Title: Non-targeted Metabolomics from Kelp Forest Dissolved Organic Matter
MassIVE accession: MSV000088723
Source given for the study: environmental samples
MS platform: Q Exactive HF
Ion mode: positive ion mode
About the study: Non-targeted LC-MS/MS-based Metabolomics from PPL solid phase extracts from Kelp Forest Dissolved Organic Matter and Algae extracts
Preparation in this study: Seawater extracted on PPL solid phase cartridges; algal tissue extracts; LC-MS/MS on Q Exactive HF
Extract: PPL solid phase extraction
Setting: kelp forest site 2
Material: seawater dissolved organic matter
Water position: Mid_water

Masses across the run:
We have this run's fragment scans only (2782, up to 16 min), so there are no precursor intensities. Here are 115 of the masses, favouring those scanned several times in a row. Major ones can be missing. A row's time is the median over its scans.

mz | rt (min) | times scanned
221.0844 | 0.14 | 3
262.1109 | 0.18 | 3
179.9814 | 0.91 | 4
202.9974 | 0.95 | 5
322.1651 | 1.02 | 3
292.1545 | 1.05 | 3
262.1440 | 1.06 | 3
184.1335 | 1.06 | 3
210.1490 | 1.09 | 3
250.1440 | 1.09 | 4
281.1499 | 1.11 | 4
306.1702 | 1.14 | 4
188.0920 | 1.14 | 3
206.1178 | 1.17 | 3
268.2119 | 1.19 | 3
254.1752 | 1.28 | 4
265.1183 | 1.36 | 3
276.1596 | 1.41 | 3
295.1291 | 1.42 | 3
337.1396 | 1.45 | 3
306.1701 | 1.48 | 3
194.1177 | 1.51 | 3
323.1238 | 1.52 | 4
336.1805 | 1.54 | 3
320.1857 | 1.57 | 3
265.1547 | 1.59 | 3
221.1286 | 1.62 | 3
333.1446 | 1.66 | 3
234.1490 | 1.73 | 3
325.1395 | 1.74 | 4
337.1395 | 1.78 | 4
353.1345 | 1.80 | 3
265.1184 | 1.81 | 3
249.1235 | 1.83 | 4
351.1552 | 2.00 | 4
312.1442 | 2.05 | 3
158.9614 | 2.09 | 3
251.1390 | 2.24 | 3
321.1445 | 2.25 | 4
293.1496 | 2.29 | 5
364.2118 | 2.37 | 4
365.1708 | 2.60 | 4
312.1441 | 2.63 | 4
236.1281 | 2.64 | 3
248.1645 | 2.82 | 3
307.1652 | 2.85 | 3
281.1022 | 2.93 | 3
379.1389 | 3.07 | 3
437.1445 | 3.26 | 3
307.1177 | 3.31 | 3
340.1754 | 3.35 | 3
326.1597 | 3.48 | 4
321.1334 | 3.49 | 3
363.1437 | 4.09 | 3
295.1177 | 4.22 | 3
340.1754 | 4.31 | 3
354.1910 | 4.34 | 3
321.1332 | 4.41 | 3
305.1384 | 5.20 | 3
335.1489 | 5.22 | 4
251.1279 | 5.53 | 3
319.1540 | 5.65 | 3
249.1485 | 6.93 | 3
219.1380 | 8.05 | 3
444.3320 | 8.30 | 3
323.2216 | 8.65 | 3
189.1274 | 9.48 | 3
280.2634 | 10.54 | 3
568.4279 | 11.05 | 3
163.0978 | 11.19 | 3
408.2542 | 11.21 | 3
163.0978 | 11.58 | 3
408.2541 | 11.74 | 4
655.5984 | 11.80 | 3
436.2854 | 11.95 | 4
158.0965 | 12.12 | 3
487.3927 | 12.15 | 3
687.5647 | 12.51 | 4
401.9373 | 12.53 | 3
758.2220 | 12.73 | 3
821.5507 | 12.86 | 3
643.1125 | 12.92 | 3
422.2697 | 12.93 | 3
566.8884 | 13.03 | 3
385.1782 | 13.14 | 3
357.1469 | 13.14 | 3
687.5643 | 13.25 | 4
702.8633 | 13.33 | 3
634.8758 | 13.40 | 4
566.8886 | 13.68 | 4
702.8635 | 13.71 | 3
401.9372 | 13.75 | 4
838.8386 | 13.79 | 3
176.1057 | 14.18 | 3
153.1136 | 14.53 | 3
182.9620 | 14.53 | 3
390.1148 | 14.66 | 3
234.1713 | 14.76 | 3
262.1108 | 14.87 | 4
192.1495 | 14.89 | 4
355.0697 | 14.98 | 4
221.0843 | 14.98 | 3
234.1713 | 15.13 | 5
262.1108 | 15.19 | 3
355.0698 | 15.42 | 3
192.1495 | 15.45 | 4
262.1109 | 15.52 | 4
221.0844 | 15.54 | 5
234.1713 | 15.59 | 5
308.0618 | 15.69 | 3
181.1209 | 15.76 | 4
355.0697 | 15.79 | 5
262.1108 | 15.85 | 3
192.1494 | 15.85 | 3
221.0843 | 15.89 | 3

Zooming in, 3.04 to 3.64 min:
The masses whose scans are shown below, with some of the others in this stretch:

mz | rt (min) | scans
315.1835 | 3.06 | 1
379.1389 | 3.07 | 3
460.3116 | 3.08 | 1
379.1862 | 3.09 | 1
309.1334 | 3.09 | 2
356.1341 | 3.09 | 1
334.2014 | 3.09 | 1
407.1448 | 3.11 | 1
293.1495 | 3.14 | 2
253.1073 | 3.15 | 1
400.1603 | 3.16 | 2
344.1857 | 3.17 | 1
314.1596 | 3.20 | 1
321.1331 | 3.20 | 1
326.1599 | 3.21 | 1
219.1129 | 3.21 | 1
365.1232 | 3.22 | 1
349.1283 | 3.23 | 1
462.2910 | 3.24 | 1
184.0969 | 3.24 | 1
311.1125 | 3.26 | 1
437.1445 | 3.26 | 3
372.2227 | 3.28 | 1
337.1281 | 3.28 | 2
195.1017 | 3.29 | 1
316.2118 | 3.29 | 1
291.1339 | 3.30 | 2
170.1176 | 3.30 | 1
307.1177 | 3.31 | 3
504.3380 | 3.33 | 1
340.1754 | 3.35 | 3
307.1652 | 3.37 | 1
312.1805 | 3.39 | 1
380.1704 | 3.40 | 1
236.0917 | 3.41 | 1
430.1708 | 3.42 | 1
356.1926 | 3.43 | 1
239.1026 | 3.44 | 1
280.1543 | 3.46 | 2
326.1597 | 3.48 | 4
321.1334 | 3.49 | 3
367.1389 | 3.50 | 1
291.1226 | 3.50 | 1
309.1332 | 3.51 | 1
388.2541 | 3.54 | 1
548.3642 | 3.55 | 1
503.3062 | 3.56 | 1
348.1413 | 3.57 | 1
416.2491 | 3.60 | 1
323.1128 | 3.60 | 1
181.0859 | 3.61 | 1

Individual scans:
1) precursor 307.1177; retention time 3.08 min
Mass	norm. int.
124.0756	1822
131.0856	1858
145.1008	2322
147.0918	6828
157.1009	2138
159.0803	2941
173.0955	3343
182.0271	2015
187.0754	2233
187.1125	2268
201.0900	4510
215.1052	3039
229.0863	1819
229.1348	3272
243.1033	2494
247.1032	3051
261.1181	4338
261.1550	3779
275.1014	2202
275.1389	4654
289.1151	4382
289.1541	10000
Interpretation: Composition C16H19O6+; not identified further. A better scan would help confirm this.

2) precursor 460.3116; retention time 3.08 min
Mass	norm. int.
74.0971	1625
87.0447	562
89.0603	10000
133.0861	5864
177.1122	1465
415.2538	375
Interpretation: Ion formula probably C20H46NO10+. Confidence 0.57.
Chance of each structure for C20H42O10 [M+NH4]+: CC(C)(C)OOCCOCCOCCOCCOCCOCCOCCOCCO (in silico), p=10%; PEG-10EO, CCOCCOCCOCCOCCOCCOCCOCCOCCOCCO, p=4%; other, p=86%
Peaks: m/z 177.1122 C8H17O4+; m/z 133.0861 C6H13O3+; m/z 89.0603 C4H9O2+; m/z 87.0447 C4H7O2+

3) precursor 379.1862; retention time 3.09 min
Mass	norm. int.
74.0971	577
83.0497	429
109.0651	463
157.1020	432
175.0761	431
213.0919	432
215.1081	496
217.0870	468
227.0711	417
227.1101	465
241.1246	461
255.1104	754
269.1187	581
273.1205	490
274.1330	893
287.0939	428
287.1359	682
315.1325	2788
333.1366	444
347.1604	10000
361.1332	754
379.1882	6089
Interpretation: Mass differences fit CH4O to 347.1604. By mass alone: 74.0971 C4H12N+. No formula scored well. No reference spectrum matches.

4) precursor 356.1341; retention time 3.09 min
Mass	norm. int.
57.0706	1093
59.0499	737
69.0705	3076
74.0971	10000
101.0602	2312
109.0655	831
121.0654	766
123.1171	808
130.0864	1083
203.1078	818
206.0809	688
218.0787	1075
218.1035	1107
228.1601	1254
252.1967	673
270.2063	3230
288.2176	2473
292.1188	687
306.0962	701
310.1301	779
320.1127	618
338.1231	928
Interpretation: Ion C16H22NO8+, likely [M+H]+ of C16H21NO8; structure open. Confidence 0.75.
Peaks: m/z 310.1301 C15H20NO6+ loss of CH2O2; m/z 292.1188 C15H18NO5+ loss of CH2O2 + H2O; m/z 218.1035 C9H16NO5+; m/z 206.0809 C11H12NO3+; m/z 203.1078 C13H15O2+; m/z 130.0864 C6H12NO2+; m/z 123.1171 C9H15+; m/z 121.0654 C8H9O+; m/z 109.0655 C7H9O+; m/z 101.0602 C5H9O2+; m/z 74.0971 C4H12N+; m/z 69.0705 C5H9+; m/z 59.0499 C3H7O+; m/z 57.0706 C4H9+

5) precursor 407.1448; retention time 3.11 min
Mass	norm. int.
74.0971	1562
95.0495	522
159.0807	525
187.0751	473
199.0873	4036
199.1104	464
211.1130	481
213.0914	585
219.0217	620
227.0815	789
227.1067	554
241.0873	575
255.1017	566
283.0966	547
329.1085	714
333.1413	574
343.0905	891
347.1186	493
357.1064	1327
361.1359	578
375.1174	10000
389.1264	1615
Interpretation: Ion formula probably C19H23N2O8+. This ion alone may not settle the call.

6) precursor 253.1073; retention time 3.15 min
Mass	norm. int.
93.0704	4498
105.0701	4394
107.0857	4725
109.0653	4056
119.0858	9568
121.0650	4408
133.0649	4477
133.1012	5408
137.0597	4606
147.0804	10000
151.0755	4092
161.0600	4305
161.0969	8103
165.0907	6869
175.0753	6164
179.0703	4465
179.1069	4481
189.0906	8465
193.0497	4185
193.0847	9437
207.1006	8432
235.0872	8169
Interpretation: Mass differences fit C2H2O3 to 179.1069, C5H8O4 to 121.0650. By mass alone: 133.1012 C10H13+, 133.0649 C9H9O+, 121.0650 C8H9O+, 119.0858 C9H11+, 109.0653 C7H9O+, 107.0857 C8H11+, 105.0701 C8H9+, 93.0704 C7H9+. No formula scored well. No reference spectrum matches.

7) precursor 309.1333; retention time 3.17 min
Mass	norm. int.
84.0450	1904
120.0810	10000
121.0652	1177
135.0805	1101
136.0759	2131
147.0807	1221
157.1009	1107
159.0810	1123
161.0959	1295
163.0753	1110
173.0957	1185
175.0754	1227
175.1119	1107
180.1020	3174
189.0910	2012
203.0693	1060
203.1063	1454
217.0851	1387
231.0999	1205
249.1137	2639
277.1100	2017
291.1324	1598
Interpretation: Mass differences fit C2H4O2 to 249.1137, C6H10O4 to 163.0753, C6H10O5 to 147.0807. By mass alone: 136.0759 C8H10NO+, 135.0805 C9H11O+, 121.0652 C8H9O+, 120.0810 C8H10N+, 84.0450 C4H6NO+. Commonly read as 136.0759 (tyrosine immonium), 120.0810 (phenylalanine immonium), 84.0450 (glutamate or glutamine fragment), though other structures fit. No formula scored well. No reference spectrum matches.

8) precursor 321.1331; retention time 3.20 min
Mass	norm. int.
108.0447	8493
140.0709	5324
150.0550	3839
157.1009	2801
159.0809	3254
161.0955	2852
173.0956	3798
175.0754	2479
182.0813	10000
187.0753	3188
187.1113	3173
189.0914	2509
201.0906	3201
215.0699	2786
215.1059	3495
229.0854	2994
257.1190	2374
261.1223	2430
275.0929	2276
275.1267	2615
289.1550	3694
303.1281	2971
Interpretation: Mass differences fit C2H6O to 275.0929, C5H8O4 to 189.0914, C6H10O4 to 175.0754, C6H10O5 to 159.0809. By mass alone: 150.0550 C8H8NO2+, 140.0709 C7H10NO2+, 108.0447 C6H6NO+. No formula scored well. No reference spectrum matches.

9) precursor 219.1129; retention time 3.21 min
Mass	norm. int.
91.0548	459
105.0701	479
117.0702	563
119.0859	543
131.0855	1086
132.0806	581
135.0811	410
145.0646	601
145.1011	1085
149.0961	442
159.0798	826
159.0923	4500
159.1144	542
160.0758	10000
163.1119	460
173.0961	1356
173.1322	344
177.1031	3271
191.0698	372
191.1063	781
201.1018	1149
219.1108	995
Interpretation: Tentatively N-Acetylserotonin, CC(=O)NCCc1c[nH]c2ccc(O)cc12 or a related isomer (C12H14N2O2, [M+H]+). Confidence 0.52. Class: Indoles and derivatives.
Chance of each structure for C12H14N2O2 [M+H]+: N-Acetylserotonin, CC(=O)NCCc1c[nH]c2ccc(O)cc12, p=10%; N-[2-(2-oxo-1,3-dihydroindol-3-yl)ethyl]acetamide, CC(=O)NCCC1C(=O)Nc2ccccc21, p=9%; 1-acetyl-1,2,3,3a,8,8ahexahydropyrrolo[2,3-b]indol-3a-ol, CC(=O)N1CCC2(O)c3ccccc3NC12, p=4%; other, p=77%
Peaks: m/z 177.1031 C10H13N2O+ loss of C2H2O; m/z 163.1119 C11H15O+ loss of CN2O; m/z 160.0758 C10H10NO+ loss of C2H5NO; m/z 159.0923 C10H11N2+ loss of C2H4O2; m/z 149.0961 C10H13O+ loss of C2H2N2O; m/z 145.1011 C11H13+ loss of CH2N2O2; m/z 145.0646 C10H9O+ loss of C2H6N2O; m/z 135.0811 C9H11O+ loss of C3H4N2O; m/z 132.0806 C9H10N+ loss of C3H5NO2; m/z 131.0855 C10H11+ loss of C2H4N2O2; m/z 119.0859 C9H11+; m/z 117.0702 C9H9+; m/z 105.0701 C8H9+; m/z 91.0548 C7H7+

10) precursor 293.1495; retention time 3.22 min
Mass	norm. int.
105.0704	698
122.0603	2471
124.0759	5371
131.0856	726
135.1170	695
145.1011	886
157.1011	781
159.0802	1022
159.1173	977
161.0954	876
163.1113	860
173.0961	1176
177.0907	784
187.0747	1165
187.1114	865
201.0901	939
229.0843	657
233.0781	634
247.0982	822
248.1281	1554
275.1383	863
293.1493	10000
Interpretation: Ion formula probably C15H21N2O4+. Confidence 0.84.
Peaks: m/z 293.1493 C15H21N2O4+ (precursor); m/z 248.1281 C14H18NO3+ loss of CH3NO; m/z 247.0982 C14H15O4+ loss of CH6N2; m/z 187.1114 C13H15O+; m/z 177.0907 C11H13O2+; m/z 173.0961 C12H13O+; m/z 163.1113 C11H15O+; m/z 159.1173 C12H15+; m/z 159.0802 C11H11O+; m/z 157.1011 C12H13+; m/z 145.1011 C11H13+; m/z 135.1170 C10H15+; m/z 131.0856 C10H11+; m/z 124.0759 C7H10NO+; m/z 122.0603 C7H8NO+; m/z 105.0704 C8H9+

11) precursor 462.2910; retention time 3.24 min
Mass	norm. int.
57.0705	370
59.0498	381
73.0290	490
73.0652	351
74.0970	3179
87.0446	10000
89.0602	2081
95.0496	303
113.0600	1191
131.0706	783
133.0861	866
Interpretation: Ion formula probably C19H44NO11+. Confidence 0.74.
Peaks: m/z 133.0861 C6H13O3+; m/z 131.0706 C6H11O3+; m/z 113.0600 C6H9O2+; m/z 89.0602 C4H9O2+; m/z 87.0446 C4H7O2+; m/z 73.0290 C3H5O2+

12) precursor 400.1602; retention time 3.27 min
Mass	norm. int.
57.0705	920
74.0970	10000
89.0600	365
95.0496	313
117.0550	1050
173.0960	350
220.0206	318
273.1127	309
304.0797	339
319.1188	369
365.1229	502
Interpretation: Ion formula probably C18H26NO9+. Confidence 0.73.
Peaks: m/z 117.0550 C5H9O3+; m/z 74.0970 C4H12N+; m/z 57.0705 C4H9+

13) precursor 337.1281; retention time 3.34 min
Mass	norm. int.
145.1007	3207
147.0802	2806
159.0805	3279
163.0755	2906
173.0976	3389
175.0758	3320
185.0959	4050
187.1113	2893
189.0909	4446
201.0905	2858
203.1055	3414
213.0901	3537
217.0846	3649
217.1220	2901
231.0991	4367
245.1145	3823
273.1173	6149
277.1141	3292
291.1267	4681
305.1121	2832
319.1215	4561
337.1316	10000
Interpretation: Composition C17H21O7+; not identified further. A better scan would help confirm this.

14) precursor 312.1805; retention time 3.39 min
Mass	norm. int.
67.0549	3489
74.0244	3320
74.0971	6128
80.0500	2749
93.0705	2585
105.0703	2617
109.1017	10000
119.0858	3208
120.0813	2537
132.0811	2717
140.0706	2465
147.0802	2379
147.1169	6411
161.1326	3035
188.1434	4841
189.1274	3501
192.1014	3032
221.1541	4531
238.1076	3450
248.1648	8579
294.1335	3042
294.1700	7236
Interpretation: Composition C16H26NO5+; not identified further. Confidence 0.93.
Peaks: m/z 294.1700 C16H24NO4+ loss of H2O; m/z 248.1648 C15H22NO2+ loss of CH2O2 + H2O; m/z 238.1076 C12H16NO4+ loss of C4H10O; m/z 221.1541 C14H21O2+ loss of C2H5NO3; m/z 189.1274 C13H17O+; m/z 188.1434 C13H18N+; m/z 161.1326 C12H17+; m/z 147.1169 C11H15+; m/z 147.0802 C10H11O+; m/z 140.0706 C7H10NO2+; m/z 132.0811 C9H10N+; m/z 120.0813 C8H10N+; m/z 119.0858 C9H11+; m/z 109.1017 C8H13+; m/z 105.0703 C8H9+; m/z 93.0705 C7H9+; m/z 80.0500 C5H6N+; m/z 74.0971 C4H12N+; m/z 74.0244 C2H4NO2+; m/z 67.0549 C5H7+

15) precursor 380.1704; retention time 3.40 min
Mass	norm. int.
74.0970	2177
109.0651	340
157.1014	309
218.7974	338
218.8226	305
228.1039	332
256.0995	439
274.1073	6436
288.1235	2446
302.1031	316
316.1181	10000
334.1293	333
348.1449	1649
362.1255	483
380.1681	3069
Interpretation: Composition C19H26NO7+; not identified further. Confidence 0.96.
Peaks: m/z 380.1681 C19H26NO7+ (precursor); m/z 348.1449 C18H22NO6+ loss of CH4O; m/z 316.1181 C17H18NO5+; m/z 288.1235 C16H18NO4+ loss of C3H8O3; m/z 274.1073 C15H16NO4+; m/z 74.0970 C4H12N+

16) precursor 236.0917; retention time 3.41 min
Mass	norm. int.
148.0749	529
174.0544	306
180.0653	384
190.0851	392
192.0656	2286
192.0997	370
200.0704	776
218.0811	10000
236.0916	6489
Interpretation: Composition C12H14NO4+; not identified further. Confidence 1.00.
Peaks: m/z 236.0916 C12H14NO4+ (precursor); m/z 218.0811 C12H12NO3+ loss of H2O; m/z 200.0704 C12H10NO2+ loss of 2 H2O; m/z 192.0656 C10H10NO3+ loss of C2H4O

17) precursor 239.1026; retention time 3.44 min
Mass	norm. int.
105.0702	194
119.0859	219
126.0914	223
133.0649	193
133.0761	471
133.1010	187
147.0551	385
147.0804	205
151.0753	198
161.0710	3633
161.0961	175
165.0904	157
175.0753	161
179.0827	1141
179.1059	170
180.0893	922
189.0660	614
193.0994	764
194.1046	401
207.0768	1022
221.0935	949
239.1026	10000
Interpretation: Ion C11H15N2O4+, likely [M+H]+ of C11H14N2O4; structure open. Confidence 0.96.
Chance of each structure for C11H14N2O4 [M+H]+: 3-[5-(3-methoxy-3-oxopropyl)pyrazin-2-yl]propanoic acid, COC(=O)CCc1cnc(CCC(=O)O)cn1, p=17%; other, p=83%
Peaks: m/z 239.1026 C11H15N2O4+ (precursor); m/z 221.0935 C11H13N2O3+ loss of H2O; m/z 207.0768 C10H11N2O3+ loss of CH4O; m/z 194.1046 C10H14N2O2+•; m/z 189.0660 C10H9N2O2+; m/z 180.0893 C9H12N2O2+•; m/z 179.0827 C9H11N2O2+ loss of C2H4O2; m/z 161.0710 C9H9N2O+ loss of C2H6O3; m/z 151.0753 C9H11O2+ loss of C2H4N2O2; m/z 147.0804 C10H11O+ loss of CH4N2O3; m/z 147.0551 C8H7N2O+ loss of C3H8O3; m/z 133.1010 C10H13+; m/z 133.0761 C8H9N2+; m/z 133.0649 C9H9O+; m/z 126.0914 C7H12NO+; m/z 119.0859 C9H11+; m/z 105.0702 C8H9+

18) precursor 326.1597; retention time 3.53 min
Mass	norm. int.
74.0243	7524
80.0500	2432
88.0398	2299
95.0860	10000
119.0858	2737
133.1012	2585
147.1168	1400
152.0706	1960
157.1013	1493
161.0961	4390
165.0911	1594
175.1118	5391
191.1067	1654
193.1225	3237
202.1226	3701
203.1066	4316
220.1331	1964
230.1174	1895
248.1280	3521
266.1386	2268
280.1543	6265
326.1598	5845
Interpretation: Ion C16H24NO6+, likely [M+H]+ of C16H23NO6; structure open. Confidence 0.96. Class: Carboxylic acids and derivatives.
Chance of each structure for C16H23NO6 [M+H]+: COC(=O)C(C)C=CC=C(C)C1CNC(C(=O)O)C1CC(=O)O (in silico), p=8%; CC(=CC=CC(C)(C)C(=O)O)C1CNC(C(=O)O)C1CC(=O)O, p=4%; COC(=O)C1NCC(C(C)=CC=CC(C)C(=O)O)C1CC(=O)O (in silico), p=3%; COC(=O)CC1C(C(C)=CC=CC(C)C(=O)O)CNC1C(=O)O (in silico), p=3%; other, p=82%
Peaks: m/z 326.1598 C16H24NO6+ (precursor); m/z 280.1543 C15H22NO4+ loss of CH2O2; m/z 266.1386 C14H20NO4+ loss of C2H4O2; m/z 248.1280 C14H18NO3+ loss of C2H6O3; m/z 230.1174 C14H16NO2+; m/z 220.1331 C13H18NO2+; m/z 203.1066 C13H15O2+; m/z 202.1226 C13H16NO+; m/z 193.1225 C12H17O2+; m/z 191.1067 C12H15O2+; m/z 175.1118 C12H15O+; m/z 165.0911 C10H13O2+; m/z 161.0961 C11H13O+; m/z 157.1013 C12H13+; m/z 152.0706 C8H10NO2+; m/z 147.1168 C11H15+; m/z 133.1012 C10H13+; m/z 119.0858 C9H11+; m/z 95.0860 C7H11+; m/z 88.0398 C3H6NO2+; m/z 80.0500 C5H6N+; m/z 74.0243 C2H4NO2+

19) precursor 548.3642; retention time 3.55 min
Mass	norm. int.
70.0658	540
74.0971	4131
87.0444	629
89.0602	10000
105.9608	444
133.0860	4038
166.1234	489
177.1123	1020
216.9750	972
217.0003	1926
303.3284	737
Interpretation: Composition C24H54NO12+; not identified further. Confidence 0.94. Class: Organooxygen compounds.
Peaks: m/z 177.1123 C8H17O4+; m/z 166.1234 C10H16NO+; m/z 133.0860 C6H13O3+; m/z 89.0602 C4H9O2+; m/z 87.0444 C4H7O2+

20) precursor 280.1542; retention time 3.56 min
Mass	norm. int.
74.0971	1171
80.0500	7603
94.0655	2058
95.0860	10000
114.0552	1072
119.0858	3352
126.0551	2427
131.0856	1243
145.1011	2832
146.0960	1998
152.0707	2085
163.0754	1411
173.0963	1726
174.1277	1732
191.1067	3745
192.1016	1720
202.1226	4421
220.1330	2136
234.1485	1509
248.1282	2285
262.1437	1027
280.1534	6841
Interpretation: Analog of 3-Pyrrolidineacetic acid, 2-carboxy-4-[(1Z,3E,5R)-5-carboxy-1-methyl-1,3-hexadien-1-yl]-, (2S,3S,4S)- (CC(=CC=CC(C)C(=O)O)C1CNC(C(=O)O)C1CC(=O)O); mass difference -31.9898, -O2. That gives C15H21NO4 ([M+H]+). The formula is firmer than the structure.
Peaks: m/z 280.1534 C15H22NO4+ (precursor); m/z 262.1437 C15H20NO3+ loss of H2O; m/z 248.1282 C14H18NO3+ loss of CH4O; m/z 220.1330 C13H18NO2+ loss of C2H4O2; m/z 202.1226 C13H16NO+ loss of C2H6O3; m/z 192.1016 C11H14NO2+ loss of C4H8O2; m/z 191.1067 C12H15O2+ loss of C3H7NO2; m/z 174.1277 C12H16N+; m/z 173.0963 C12H13O+; m/z 152.0707 C8H10NO2+; m/z 146.0960 C10H12N+; m/z 145.1011 C11H13+; m/z 131.0856 C10H11+; m/z 126.0551 C6H8NO2+; m/z 119.0858 C9H11+; m/z 95.0860 C7H11+; m/z 94.0655 C6H8N+; m/z 80.0500 C5H6N+

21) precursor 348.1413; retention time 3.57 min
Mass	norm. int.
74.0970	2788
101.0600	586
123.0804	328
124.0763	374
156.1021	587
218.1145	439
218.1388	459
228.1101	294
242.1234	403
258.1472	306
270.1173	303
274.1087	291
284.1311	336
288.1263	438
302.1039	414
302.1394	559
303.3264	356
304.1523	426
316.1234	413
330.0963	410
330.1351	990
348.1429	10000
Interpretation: Ion C16H23NNaO6+, likely [M+Na]+ of C16H23NO6; structure open. Confidence 0.90. Class: Carboxylic acids and derivatives. This ion alone may not settle the call.
Peaks: m/z 348.1429 C16H23NNaO6+ (precursor); m/z 304.1523 C15H23NNaO4+ loss of CO2; m/z 274.1087 C15H16NO4+; m/z 258.1472 C14H21NNaO2+ loss of C2H2O4; m/z 218.1388 C10H20NO4+; m/z 156.1021 C8H14NO2+; m/z 124.0763 C7H10NO+; m/z 123.0804 C8H11O+; m/z 101.0600 C5H9O2+; m/z 74.0970 C4H12N+

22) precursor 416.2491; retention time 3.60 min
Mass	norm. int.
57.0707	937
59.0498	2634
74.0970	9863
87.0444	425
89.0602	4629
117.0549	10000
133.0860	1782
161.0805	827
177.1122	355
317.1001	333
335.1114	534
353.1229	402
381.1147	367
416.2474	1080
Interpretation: Composition C17H38NO10+; not identified further. Confidence 0.93. Class: Carboxylic acids and derivatives.
Peaks: m/z 416.2474 C17H38NO10+ (precursor); m/z 161.0805 C7H13O4+; m/z 133.0860 C6H13O3+; m/z 117.0549 C5H9O3+; m/z 89.0602 C4H9O2+; m/z 87.0444 C4H7O2+; m/z 59.0498 C3H7O+; m/z 57.0707 C4H9+

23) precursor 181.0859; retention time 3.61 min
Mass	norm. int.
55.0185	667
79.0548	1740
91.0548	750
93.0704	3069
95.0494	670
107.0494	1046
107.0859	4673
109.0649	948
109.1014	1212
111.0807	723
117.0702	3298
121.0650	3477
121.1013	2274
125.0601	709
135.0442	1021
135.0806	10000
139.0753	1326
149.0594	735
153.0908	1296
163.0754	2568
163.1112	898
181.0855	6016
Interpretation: Composition C10H13O3+; not identified further. Confidence 1.00.
Peaks: m/z 181.0855 C10H13O3+ (precursor); m/z 163.0754 C10H11O2+ loss of H2O; m/z 153.0908 C9H13O2+ loss of CO; m/z 149.0594 C9H9O2+ loss of CH4O; m/z 139.0753 C8H11O2+ loss of C2H2O; m/z 135.0806 C9H11O+ loss of CH2O2; m/z 135.0442 C8H7O2+ loss of C2H6O; m/z 125.0601 C7H9O2+ loss of C3H4O; m/z 121.0650 C8H9O+ loss of C2H4O2; m/z 117.0702 C9H9+ loss of CH2O2 + H2O; m/z 111.0807 C7H11O+ loss of C3H2O2; m/z 109.1014 C8H13+ loss of C2O3; m/z 109.0649 C7H9O+ loss of C3H4O2; m/z 107.0859 C8H11+ loss of C2H2O3; m/z 107.0494 C7H7O+ loss of C3H6O2; m/z 95.0494 C6H7O+ loss of C4H6O2; m/z 93.0704 C7H9+ loss of C3H4O3; m/z 91.0548 C7H7+ loss of C3H6O3; m/z 79.0548 C6H7+; m/z 55.0185 C3H3O+

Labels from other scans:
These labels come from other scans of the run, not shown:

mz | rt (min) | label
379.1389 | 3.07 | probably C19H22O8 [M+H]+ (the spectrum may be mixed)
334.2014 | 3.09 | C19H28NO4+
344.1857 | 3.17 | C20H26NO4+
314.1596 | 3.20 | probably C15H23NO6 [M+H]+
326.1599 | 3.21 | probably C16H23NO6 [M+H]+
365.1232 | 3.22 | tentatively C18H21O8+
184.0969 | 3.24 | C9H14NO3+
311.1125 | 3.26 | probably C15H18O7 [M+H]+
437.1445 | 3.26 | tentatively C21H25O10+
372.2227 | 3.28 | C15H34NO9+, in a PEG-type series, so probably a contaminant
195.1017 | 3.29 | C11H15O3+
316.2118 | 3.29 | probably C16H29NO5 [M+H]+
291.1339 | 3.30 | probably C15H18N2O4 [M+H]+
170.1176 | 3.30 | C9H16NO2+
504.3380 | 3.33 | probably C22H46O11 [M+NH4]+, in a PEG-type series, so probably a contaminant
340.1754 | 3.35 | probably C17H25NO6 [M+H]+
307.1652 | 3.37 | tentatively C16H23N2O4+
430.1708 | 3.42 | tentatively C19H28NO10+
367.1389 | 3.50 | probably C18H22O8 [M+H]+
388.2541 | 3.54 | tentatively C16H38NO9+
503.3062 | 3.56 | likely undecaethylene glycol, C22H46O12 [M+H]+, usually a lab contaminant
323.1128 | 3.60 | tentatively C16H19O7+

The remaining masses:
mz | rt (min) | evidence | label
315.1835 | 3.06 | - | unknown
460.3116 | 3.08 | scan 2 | tentatively C20H46NO10+, in a PEG-type series, so probably a contaminant
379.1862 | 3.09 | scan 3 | unknown
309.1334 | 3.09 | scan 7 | unknown
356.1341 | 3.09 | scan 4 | probably C16H21NO8 [M+H]+
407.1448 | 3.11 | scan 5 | tentatively C19H23N2O8+
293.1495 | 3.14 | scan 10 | tentatively C15H21N2O4+
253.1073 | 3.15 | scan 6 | unknown
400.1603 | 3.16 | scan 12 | tentatively C18H26NO9+
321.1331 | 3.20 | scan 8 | unknown
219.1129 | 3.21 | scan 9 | tentatively N-Acetylserotonin or an isomer, C12H14N2O2 [M+H]+
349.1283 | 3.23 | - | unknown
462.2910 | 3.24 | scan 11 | tentatively C19H44NO11+
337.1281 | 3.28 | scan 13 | probably C17H21O7+
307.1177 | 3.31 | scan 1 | probably C16H19O6+
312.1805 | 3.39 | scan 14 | C16H26NO5+
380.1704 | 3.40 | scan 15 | C19H26NO7+
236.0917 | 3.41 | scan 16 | C12H14NO4+
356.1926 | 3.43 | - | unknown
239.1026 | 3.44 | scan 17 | probably C11H14N2O4 [M+H]+
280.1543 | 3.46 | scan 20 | probably C15H21NO4 [M+H]+
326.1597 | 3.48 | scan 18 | probably C16H23NO6 [M+H]+
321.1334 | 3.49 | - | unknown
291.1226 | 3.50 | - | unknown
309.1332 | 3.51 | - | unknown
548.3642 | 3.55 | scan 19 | C24H54NO12+, in a PEG-type series, so probably a contaminant
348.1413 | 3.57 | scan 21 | probably C16H23NO6 [M+Na]+
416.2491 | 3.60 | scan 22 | C17H38NO10+, in a PEG-type series, so probably a contaminant
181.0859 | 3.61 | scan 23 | C10H13O3+